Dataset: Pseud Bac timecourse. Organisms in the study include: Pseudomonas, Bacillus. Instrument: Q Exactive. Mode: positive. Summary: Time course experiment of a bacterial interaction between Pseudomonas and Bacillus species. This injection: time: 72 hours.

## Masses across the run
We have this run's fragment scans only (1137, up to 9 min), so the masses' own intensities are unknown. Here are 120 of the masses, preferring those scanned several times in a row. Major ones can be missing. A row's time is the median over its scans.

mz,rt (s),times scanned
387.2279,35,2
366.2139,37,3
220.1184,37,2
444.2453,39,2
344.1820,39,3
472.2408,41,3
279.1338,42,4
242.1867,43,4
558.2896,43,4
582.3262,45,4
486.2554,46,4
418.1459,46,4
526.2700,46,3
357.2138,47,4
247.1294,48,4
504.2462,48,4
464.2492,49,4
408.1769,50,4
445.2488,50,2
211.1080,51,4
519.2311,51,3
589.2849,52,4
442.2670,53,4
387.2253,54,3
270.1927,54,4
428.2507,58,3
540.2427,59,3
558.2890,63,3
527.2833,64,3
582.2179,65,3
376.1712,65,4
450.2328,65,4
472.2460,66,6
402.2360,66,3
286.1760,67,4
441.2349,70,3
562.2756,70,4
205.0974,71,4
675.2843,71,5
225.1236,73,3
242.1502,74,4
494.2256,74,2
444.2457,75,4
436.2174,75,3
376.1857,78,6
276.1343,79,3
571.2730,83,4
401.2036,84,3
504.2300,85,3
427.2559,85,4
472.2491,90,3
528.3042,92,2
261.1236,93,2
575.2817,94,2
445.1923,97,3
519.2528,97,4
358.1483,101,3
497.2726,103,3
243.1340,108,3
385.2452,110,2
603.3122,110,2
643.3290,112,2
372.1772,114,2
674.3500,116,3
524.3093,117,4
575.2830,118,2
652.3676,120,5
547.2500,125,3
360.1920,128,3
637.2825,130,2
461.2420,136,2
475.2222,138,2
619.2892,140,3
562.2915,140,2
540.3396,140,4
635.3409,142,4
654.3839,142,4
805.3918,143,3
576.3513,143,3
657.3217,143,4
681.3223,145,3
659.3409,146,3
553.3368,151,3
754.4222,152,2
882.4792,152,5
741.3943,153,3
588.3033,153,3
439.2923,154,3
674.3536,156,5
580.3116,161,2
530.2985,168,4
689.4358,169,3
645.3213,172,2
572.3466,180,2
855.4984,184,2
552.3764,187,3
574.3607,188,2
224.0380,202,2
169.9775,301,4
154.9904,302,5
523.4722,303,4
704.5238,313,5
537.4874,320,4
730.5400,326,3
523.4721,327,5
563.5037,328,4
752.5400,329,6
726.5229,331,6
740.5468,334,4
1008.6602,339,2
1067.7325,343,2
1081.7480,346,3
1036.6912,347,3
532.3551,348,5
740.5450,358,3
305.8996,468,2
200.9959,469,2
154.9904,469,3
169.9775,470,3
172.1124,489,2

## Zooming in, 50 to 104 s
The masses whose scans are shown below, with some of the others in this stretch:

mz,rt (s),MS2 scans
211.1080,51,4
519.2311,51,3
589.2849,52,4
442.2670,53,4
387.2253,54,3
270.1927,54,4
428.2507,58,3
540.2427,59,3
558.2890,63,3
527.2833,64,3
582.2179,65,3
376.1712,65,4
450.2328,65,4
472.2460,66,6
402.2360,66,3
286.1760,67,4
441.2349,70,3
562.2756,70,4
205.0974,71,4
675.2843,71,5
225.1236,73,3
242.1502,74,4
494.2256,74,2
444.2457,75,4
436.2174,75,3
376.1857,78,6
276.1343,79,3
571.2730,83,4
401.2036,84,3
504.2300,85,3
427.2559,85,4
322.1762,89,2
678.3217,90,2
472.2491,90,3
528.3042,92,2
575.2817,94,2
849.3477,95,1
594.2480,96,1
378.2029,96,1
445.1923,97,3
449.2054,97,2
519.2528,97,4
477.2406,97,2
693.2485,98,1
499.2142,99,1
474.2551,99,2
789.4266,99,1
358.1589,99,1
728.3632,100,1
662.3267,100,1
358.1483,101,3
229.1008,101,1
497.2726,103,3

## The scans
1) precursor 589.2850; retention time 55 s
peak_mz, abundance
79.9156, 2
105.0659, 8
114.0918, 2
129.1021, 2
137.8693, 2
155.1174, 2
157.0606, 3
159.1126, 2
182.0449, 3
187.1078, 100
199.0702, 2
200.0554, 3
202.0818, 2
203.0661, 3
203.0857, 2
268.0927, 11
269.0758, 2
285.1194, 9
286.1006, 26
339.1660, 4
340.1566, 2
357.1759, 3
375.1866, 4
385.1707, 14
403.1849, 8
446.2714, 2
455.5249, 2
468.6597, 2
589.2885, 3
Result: Likely formula C24H40N6O11 ([M+H]+, ion C24H41N6O11+). A better scan would help confirm this. (p = 0.75).
Peak formulas, by exact mass:
- 589.2885 C24H41N6O11+ precursor
- 403.1849 C21H27N2O6+
- 268.0927 C11H14N3O5+
- 187.1078 C8H15N2O3+
- 105.0659 C3H9N2O2+

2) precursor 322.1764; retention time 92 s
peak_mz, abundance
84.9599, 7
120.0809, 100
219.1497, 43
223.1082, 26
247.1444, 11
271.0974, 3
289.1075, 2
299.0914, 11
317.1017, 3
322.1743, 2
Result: Likely Val-Phe-Gly, CC(C)C(N)C(=O)NC(Cc1ccccc1)C(=O)NCC(=O)O or a close isomer (C16H23N3O4, [M+H]+). (p = 0.77). Class: Polypeptides.
Peak formulas, by exact mass:
- 322.1743 C16H24N3O4+ precursor
- 247.1444 C14H19N2O2+ (C2H5NO2 lost)
- 223.1082 C11H15N2O3+ (C5H9NO lost)
- 219.1497 C13H19N2O+
- 120.0809 C8H10N+

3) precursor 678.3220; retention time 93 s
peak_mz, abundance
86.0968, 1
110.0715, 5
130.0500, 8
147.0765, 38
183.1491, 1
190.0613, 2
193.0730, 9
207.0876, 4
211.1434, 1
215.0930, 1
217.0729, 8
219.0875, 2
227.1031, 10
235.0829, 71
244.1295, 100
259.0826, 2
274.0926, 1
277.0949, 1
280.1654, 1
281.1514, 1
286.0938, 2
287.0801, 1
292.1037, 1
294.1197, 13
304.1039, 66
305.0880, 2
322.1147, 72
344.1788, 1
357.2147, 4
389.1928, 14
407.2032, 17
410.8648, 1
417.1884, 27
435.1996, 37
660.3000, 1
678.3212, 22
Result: Tentative composition C29H44N9O10+. (p = 0.85). Class: Polypeptides.
Peak formulas, by exact mass:
- 678.3212 C29H44N9O10+ precursor
- 244.1295 C10H18N3O4+
- 235.0829 C10H11N4O3+
- 217.0729 C10H9N4O2+
- 193.0730 C8H9N4O2+
- 147.0765 C5H11N2O3+
- 130.0500 C5H8NO3+
- 110.0715 C5H8N3+

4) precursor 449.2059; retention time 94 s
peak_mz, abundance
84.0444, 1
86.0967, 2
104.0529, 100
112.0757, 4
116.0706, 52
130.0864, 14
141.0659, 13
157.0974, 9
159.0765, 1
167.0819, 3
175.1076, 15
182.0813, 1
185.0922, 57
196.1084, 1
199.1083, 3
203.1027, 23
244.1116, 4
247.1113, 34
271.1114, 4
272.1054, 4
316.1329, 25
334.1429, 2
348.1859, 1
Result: Tentatively CSCCC(NC(=O)C(NC(=O)C(N)C(C)O)C(C)O)C(=O)N1CCCC1C(=O)O or a related isomer (C18H32N4O7S, [M+H]+). (p = 0.55). Class: Carboxylic acids and derivatives.
Peak formulas, by exact mass:
- 316.1329 C13H22N3O4S+
- 271.1114 C12H19N2O3S+
- 247.1113 C10H19N2O3S+
- 203.1027 C8H15N2O4+
- 185.0922 C8H13N2O3+
- 175.1076 C7H15N2O3+
- 157.0974 C7H13N2O2+
- 141.0659 C6H9N2O2+
- 130.0864 C6H12NO2+
- 116.0706 C5H10NO2+
- 104.0529 C4H10NS+

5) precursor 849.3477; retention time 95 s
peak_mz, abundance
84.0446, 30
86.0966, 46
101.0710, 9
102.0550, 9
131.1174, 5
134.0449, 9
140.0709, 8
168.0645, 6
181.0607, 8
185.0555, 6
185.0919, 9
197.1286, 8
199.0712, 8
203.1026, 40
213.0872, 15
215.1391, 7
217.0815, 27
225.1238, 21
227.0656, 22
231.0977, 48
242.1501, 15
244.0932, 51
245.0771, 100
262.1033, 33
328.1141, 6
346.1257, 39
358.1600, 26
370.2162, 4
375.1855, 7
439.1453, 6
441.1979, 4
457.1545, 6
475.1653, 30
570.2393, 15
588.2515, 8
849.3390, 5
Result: Likely formula C33H52N8O18 ([M+H]+, ion C33H53N8O18+). (p = 0.86).
Peak formulas, by exact mass:
- 849.3390 C33H53N8O18+ precursor
- 370.2162 C26H28NO+
- 262.1033 C9H16N3O6+
- 245.0771 C9H13N2O6+
- 242.1501 C11H20N3O3+
- 231.0977 C9H15N2O5+
- 227.0656 C9H11N2O5+
- 225.1238 C11H17N2O3+
- 217.0815 C8H13N2O5+
- 215.1391 C10H19N2O3+
- 213.0872 C9H13N2O4+
- 203.1026 C8H15N2O4+
- 199.0712 C8H11N2O4+
- 197.1286 C10H17N2O2+
- 185.0919 C8H13N2O3+
- 185.0555 C7H9N2O4+
- 181.0607 C8H9N2O3+
- 140.0709 C7H10NO2+
- 134.0449 C4H8NO4+
- 131.1174 C6H15N2O+
- 102.0550 C4H8NO2+
- 101.0710 C4H9N2O+
- 86.0966 C5H12N+
- 84.0446 C4H6NO+

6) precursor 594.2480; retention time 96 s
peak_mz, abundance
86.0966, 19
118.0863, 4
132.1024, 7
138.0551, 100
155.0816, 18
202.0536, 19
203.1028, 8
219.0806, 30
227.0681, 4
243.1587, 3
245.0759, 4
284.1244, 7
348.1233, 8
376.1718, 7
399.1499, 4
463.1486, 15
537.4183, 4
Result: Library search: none. No formula scored well. Fragments with one fitting formula: 155.0816 C7H11N2O2+, 138.0551 C7H8NO2+, 132.1024 C6H14NO2+, 86.0966 C5H12N+. Commonly read as 86.0966 (leucine or isoleucine immonium), though other structures fit.

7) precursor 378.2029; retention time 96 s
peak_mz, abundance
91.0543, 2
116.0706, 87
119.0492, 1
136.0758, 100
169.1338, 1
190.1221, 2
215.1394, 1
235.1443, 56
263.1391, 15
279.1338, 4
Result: Likely formula C19H27N3O5 ([M+H]+, ion C19H28N3O5+). (p = 0.99). Class: Carboxylic acids and derivatives.
Peak formulas, by exact mass:
- 279.1338 C14H19N2O4+ (C5H9NO lost)
- 263.1391 C14H19N2O3+
- 235.1443 C13H19N2O2+
- 136.0758 C8H10NO+
- 116.0706 C5H10NO2+
Possible structures for C19H27N3O5 [M+H]+ (probability):
- Val-Tyr-Pro, CC(C)C(N)C(=O)NC(Cc1ccc(O)cc1)C(=O)N1CCCC1C(=O)O: 27%
- Tyr-Val-Pro, CC(C)C(NC(=O)C(N)Cc1ccc(O)cc1)C(=O)N1CCCC1C(=O)O: 20%
- none of these: 53%

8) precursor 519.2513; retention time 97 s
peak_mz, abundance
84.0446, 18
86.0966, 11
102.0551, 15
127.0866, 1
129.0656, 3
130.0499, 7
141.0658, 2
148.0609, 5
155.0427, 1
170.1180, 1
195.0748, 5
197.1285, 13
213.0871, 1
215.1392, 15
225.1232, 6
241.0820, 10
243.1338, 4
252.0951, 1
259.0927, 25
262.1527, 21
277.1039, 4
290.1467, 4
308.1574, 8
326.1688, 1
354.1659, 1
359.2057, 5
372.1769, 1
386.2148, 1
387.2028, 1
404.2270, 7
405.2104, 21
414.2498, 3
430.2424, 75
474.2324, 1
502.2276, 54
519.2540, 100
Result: Likely formula C22H36N6O7 ([M+Na]+, ion C22H36N6NaO7+). (p = 0.92). Class: Polypeptides. A better scan would help confirm this.
Peak formulas, by exact mass:
- 519.2540 C22H36N6NaO7+ precursor
- 502.2276 C22H33N5NaO7+ (NH3 lost)
- 430.2424 C20H33N5NaO4+ (C2H3NO3 lost)
- 404.2270 C18H31N5NaO4+
- 262.1527 C12H21N3NaO2+
- 225.1232 C11H17N2O3+
- 215.1392 C10H19N2O3+
- 197.1285 C10H17N2O2+
- 195.0748 C7H12N2NaO3+
- 130.0499 C5H8NO3+
- 129.0656 C5H9N2O2+
- 102.0551 C4H8NO2+
- 86.0966 C5H12N+
- 84.0446 C4H6NO+

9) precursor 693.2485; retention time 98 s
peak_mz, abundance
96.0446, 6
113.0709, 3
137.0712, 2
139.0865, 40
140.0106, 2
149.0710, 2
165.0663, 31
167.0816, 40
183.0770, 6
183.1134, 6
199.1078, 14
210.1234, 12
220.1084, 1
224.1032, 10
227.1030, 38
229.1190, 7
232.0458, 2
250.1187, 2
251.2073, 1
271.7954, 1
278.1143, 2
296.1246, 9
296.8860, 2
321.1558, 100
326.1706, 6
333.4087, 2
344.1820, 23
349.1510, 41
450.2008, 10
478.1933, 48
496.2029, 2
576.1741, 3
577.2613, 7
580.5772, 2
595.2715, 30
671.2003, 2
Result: Tentative composition C26H42N6O14P+. (p = 0.55).
Peak formulas, by exact mass:
- 595.2715 C26H39N6O10+ (H3PO4 lost)
- 326.1706 C15H24N3O5+
- 224.1032 C10H14N3O3+
- 210.1234 C10H16N3O2+
- 183.1134 C9H15N2O2+
- 183.0770 C8H11N2O3+
- 165.0663 C8H9N2O2+
- 96.0446 C5H6NO+
Possible structures for C26H41N6O14P [M+H]+ (probability):
- CC(NC(=O)C1CCC(=O)N1)C(=O)NC(COP(=O)(O)O)C(=O)N1CCCC1C(=O)NC(CCC(=O)O)C(=O)NC(C(=O)O)C(C)C (in silico): 13%
- none of these: 87%

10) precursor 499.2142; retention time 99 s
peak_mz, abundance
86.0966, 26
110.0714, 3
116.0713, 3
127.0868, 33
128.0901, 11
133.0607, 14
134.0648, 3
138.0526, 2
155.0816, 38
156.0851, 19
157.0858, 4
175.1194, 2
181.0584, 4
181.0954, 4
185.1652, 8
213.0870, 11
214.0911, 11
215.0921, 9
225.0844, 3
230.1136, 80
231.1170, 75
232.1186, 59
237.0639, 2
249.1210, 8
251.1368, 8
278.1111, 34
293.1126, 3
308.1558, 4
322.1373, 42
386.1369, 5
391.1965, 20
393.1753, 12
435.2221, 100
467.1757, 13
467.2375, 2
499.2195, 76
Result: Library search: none. No formula scored well. Fragments with one fitting formula: 155.0816 C7H11N2O2+, 127.0868 C6H11N2O+, 86.0966 C5H12N+. Commonly read as 86.0966 (leucine or isoleucine immonium), though other structures fit.

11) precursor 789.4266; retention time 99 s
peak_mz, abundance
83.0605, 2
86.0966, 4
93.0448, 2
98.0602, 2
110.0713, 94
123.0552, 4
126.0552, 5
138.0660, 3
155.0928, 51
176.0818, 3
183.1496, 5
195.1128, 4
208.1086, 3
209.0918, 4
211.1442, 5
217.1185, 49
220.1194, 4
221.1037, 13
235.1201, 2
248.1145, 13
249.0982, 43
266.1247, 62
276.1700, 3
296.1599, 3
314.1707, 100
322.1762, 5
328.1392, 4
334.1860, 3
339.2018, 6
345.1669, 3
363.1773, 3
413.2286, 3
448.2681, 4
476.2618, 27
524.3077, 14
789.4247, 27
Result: Tentative composition C36H57N10O10+. (p = 0.68).
Peak formulas, by exact mass:
- 789.4247 C36H57N10O10+ precursor
- 314.1707 C14H24N3O5+
- 248.1145 C11H14N5O2+
- 221.1037 C10H13N4O2+
- 220.1194 C10H14N5O+
- 217.1185 C9H17N2O4+
- 211.1442 C11H19N2O2+
- 209.0918 C10H13N2O3+
- 183.1496 C10H19N2O+
- 155.0928 C6H11N4O+
- 126.0552 C6H8NO2+
- 110.0713 C5H8N3+
- 86.0966 C5H12N+
Possible structures for C36H56N10O10 [M+H]+ (probability):
- CC(C)CC(NC(=O)C1CCCN1C(=O)C(CCC(N)=O)NC(=O)C(N)Cc1cnc[nH]1)C(=O)N1CCCC1C(=O)N1CCCC1C(=O)NC(C(=O)O)C(C)O (in silico): 8%
- CCC(C)C(NC(=O)C1CCCN1C(=O)C(CCC(N)=O)NC(=O)C(N)Cc1cnc[nH]1)C(=O)N1CCCC1C(=O)N1CCCC1C(=O)NC(C(=O)O)C(C)O (in silico): 3%
- none of these: 89%

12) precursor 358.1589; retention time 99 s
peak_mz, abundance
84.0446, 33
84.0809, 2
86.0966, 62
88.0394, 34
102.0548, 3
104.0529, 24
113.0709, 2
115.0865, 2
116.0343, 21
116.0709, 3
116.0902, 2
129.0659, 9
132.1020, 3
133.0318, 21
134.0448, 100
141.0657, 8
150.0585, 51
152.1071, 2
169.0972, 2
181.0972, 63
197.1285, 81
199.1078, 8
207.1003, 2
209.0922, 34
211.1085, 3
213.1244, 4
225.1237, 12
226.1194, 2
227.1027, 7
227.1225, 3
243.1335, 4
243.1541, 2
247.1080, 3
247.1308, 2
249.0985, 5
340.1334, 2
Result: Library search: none. No formula scored well. Fragments with one fitting formula: 141.0657 C6H9N2O2+, 129.0659 C5H9N2O2+, 116.0343 C4H6NO3+, 88.0394 C3H6NO2+, 86.0966 C5H12N+, 84.0446 C4H6NO+. Commonly read as 86.0966 (leucine or isoleucine immonium), 84.0446 (glutamate or glutamine fragment), though other structures fit.

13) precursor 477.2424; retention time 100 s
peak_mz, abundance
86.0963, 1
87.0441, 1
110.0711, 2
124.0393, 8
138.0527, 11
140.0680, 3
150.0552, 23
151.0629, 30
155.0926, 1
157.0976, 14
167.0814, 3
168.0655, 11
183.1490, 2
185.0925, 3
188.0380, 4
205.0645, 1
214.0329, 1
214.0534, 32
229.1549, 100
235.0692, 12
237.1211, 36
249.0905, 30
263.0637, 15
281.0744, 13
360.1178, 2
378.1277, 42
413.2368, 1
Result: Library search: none. No formula scored well. Fragments with one fitting formula: 168.0655 C8H10NO3+, 157.0976 C7H13N2O2+, 124.0393 C6H6NO2+.

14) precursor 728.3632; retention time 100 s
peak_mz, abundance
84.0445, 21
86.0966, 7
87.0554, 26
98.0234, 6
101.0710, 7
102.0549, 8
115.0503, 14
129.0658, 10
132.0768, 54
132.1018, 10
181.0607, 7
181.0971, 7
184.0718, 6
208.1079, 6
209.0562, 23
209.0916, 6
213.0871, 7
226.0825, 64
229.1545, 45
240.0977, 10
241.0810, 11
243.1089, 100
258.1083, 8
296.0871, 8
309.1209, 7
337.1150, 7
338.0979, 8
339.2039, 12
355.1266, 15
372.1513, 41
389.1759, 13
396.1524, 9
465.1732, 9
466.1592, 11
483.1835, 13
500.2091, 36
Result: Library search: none. No formula scored well. Fragments with one fitting formula: 132.1018 C6H14NO2+, 129.0658 C5H9N2O2+, 115.0503 C4H7N2O2+, 102.0549 C4H8NO2+, 101.0710 C4H9N2O+, 98.0234 C4H4NO2+, 87.0554 C3H7N2O+, 86.0966 C5H12N+, 84.0445 C4H6NO+. Commonly read as 84.0445 (glutamate or glutamine fragment), though other structures fit.

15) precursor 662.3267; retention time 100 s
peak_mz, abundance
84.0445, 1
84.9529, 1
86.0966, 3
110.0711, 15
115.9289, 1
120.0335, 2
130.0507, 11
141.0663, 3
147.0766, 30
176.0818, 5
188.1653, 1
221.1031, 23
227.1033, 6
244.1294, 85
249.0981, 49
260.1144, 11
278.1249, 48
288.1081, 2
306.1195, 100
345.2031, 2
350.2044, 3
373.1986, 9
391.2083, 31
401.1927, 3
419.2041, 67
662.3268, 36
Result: Likely formula C29H43N9O9 ([M+H]+, ion C29H44N9O9+). (p = 0.75).
Peak formulas, by exact mass:
- 662.3268 C29H44N9O9+ precursor
- 260.1144 C12H14N5O2+
- 244.1294 C10H18N3O4+
- 176.0818 C9H10N3O+
- 147.0766 C5H11N2O3+
- 130.0507 C5H8NO3+
- 110.0711 C5H8N3+
Possible structures for C29H43N9O9 [M+H]+ (probability):
- CCC(C)C(NC(=O)CNC(=O)C(Cc1cnc[nH]1)NC(=O)C1CCC(=O)N1)C(=O)N1CCCC1C(=O)NC(CCC(N)=O)C(=O)O (in silico): 8%
- CC(C)CC(NC(=O)CNC(=O)C(Cc1cnc[nH]1)NC(=O)C1CCC(=O)N1)C(=O)N1CCCC1C(=O)NC(CCC(N)=O)C(=O)O (in silico): 5%
- none of these: 87%

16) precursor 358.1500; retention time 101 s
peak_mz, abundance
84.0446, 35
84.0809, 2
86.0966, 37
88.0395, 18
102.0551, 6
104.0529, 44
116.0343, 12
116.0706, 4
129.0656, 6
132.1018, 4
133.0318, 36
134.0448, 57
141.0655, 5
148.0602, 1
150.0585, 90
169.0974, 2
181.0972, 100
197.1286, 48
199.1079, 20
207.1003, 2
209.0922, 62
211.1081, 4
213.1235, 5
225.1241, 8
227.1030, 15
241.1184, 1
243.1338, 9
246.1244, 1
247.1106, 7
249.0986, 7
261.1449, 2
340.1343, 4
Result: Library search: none. No formula scored well. Fragments with one fitting formula: 141.0655 C6H9N2O2+, 129.0656 C5H9N2O2+, 116.0343 C4H6NO3+, 102.0551 C4H8NO2+, 88.0395 C3H6NO2+, 86.0966 C5H12N+, 84.0446 C4H6NO+. Commonly read as 86.0966 (leucine or isoleucine immonium), 84.0446 (glutamate or glutamine fragment), though other structures fit.

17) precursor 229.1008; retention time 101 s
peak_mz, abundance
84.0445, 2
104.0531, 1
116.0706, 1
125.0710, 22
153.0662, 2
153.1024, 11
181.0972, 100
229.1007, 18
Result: Tentatively cyclo(methionylpropyl), CSCCC1NC(=O)C2CCCN2C1=O or a related isomer (C10H16N2O2S, [M+H]+). (p = 0.59).
Peak formulas, by exact mass:
- 229.1007 C10H17N2O2S+ precursor
- 181.0972 C9H13N2O2+ (CH4S lost)
- 153.1024 C8H13N2O+ (C2H4OS lost)
- 125.0710 C6H9N2O+

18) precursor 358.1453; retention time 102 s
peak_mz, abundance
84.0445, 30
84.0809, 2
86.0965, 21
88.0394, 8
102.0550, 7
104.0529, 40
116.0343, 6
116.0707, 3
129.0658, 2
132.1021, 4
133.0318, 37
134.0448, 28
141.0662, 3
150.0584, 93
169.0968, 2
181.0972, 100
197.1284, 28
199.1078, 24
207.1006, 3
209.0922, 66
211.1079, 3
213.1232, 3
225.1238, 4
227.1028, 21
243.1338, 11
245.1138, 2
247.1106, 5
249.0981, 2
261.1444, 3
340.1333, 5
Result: Tentative composition C15H24N3O5S+. (p = 0.77).
Peak formulas, by exact mass:
- 340.1333 C15H22N3O4S+ (H2O lost)
- 247.1106 C10H19N2O3S+
- 243.1338 C11H19N2O4+
- 227.1028 C10H15N2O4+
- 225.1238 C11H17N2O3+
- 209.0922 C10H13N2O3+
- 199.1078 C9H15N2O3+
- 197.1284 C10H17N2O2+
- 181.0972 C9H13N2O2+
- 150.0584 C5H12NO2S+
- 134.0448 C4H8NO4+
- 133.0318 C5H9O2S+
- 132.1021 C6H14NO2+
- 116.0343 C4H6NO3+
- 104.0529 C4H10NS+
- 102.0550 C4H8NO2+
- 88.0394 C3H6NO2+
- 86.0965 C5H12N+
- 84.0445 C4H6NO+

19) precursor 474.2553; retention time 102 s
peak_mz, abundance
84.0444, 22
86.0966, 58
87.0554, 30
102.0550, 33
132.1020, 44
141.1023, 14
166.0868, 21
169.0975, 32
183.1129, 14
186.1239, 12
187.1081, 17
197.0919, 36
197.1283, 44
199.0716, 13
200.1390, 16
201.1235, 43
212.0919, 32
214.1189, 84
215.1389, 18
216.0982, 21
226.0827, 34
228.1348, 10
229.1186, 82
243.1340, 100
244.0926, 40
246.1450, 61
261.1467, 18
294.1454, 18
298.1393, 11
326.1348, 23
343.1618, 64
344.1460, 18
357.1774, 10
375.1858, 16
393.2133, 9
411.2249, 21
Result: Tentative composition C20H36N5O8+. (p = 0.62).
Peak formulas, by exact mass:
- 411.2249 C19H31N4O6+ (CH5NO2 lost)
- 393.2133 C19H29N4O5+
- 357.1774 C15H25N4O6+
- 344.1460 C14H22N3O7+
- 343.1618 C14H23N4O6+
- 326.1348 C14H20N3O6+
- 298.1393 C13H20N3O5+
- 294.1454 C14H20N3O4+
- 261.1467 C14H19N3O2+•
- 246.1450 C10H20N3O4+
- 244.0926 C9H14N3O5+
- 243.1340 C11H19N2O4+
- 229.1186 C10H17N2O4+
- 228.1348 C10H18N3O3+
- 226.0827 C9H12N3O4+
- 216.0982 C8H14N3O4+
- 215.1389 C10H19N2O3+
- 214.1189 C9H16N3O3+
- 212.0919 C10H14NO4+
- 201.1235 C9H17N2O3+
- 200.1390 C9H18N3O2+
- 199.0716 C8H11N2O4+
- 197.1283 C10H17N2O2+
- 197.0919 C9H13N2O3+
- 187.1081 C8H15N2O3+
- 186.1239 C8H16N3O2+
- 183.1129 C9H15N2O2+
- 169.0975 C8H13N2O2+
- 166.0868 C9H12NO2+
- 141.1023 C7H13N2O+
- 132.1020 C6H14NO2+
- 102.0550 C4H8NO2+
- 87.0554 C3H7N2O+
- 86.0966 C5H12N+
- 84.0444 C4H6NO+

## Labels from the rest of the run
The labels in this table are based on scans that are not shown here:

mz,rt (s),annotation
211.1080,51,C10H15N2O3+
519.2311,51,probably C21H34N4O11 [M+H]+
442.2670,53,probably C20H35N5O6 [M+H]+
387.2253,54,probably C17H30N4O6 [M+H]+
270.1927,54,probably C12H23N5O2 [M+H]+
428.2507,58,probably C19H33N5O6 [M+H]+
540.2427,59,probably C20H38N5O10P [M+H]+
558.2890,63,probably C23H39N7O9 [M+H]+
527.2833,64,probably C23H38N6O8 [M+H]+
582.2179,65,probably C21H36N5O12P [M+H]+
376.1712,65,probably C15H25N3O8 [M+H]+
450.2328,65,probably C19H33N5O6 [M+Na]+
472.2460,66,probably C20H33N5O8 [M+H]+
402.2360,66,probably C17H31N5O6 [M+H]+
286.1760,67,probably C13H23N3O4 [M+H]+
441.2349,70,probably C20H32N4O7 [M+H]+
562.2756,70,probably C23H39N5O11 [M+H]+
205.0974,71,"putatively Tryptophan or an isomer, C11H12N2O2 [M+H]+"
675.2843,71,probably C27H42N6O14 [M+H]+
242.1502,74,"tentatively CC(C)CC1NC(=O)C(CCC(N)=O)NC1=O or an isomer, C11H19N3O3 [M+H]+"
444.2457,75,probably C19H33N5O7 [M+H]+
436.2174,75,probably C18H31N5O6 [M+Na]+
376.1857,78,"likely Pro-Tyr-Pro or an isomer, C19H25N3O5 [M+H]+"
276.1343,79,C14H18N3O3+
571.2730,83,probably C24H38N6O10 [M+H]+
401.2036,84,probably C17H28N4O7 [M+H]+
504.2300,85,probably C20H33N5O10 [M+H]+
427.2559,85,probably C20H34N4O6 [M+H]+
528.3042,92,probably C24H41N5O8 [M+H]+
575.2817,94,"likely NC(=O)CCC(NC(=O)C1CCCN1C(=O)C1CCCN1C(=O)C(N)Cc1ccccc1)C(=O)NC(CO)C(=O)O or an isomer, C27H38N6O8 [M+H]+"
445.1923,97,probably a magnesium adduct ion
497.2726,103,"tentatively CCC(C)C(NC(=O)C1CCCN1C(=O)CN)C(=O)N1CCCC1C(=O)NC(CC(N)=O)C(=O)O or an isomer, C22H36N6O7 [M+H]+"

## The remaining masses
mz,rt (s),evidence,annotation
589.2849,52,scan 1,probably C24H40N6O11 [M+H]+
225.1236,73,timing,probably [M+H-NH3]+ of the molecule that gives 242.1502 (tentatively CC(C)CC1NC(=O)C(CCC(N)=O)NC1=O or an isomer)
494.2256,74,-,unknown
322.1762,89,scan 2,"likely Val-Phe-Gly or an isomer, C16H23N3O4 [M+H]+"
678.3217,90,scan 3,tentatively C29H44N9O10+
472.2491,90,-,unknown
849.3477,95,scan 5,probably C33H52N8O18 [M+H]+
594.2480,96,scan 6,unknown
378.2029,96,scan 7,probably C19H27N3O5 [M+H]+
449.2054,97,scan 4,"tentatively CSCCC(NC(=O)C(NC(=O)C(N)C(C)O)C(C)O)C(=O)N1CCCC1C(=O)O or an isomer, C18H32N4O7S [M+H]+"
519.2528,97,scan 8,probably C22H36N6O7 [M+Na]+
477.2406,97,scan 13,unknown
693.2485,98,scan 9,tentatively C26H42N6O14P+
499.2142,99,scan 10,unknown
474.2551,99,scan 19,tentatively C20H36N5O8+
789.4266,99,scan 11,tentatively C36H57N10O10+
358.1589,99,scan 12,unknown
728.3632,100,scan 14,unknown
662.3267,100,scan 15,probably C29H43N9O9 [M+H]+
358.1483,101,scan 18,tentatively C15H24N3O5S+
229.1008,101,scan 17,"tentatively cyclo(methionylpropyl) or an isomer, C10H16N2O2S [M+H]+"

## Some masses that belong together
- At 74 s, 2 masses probably come from one molecule, tentatively CC(C)CC1NC(=O)C(CCC(N)=O)NC1=O or an isomer (C11H19N3O3): 242.1502 [M+H]+ and 225.1236 [M+H-NH3]+.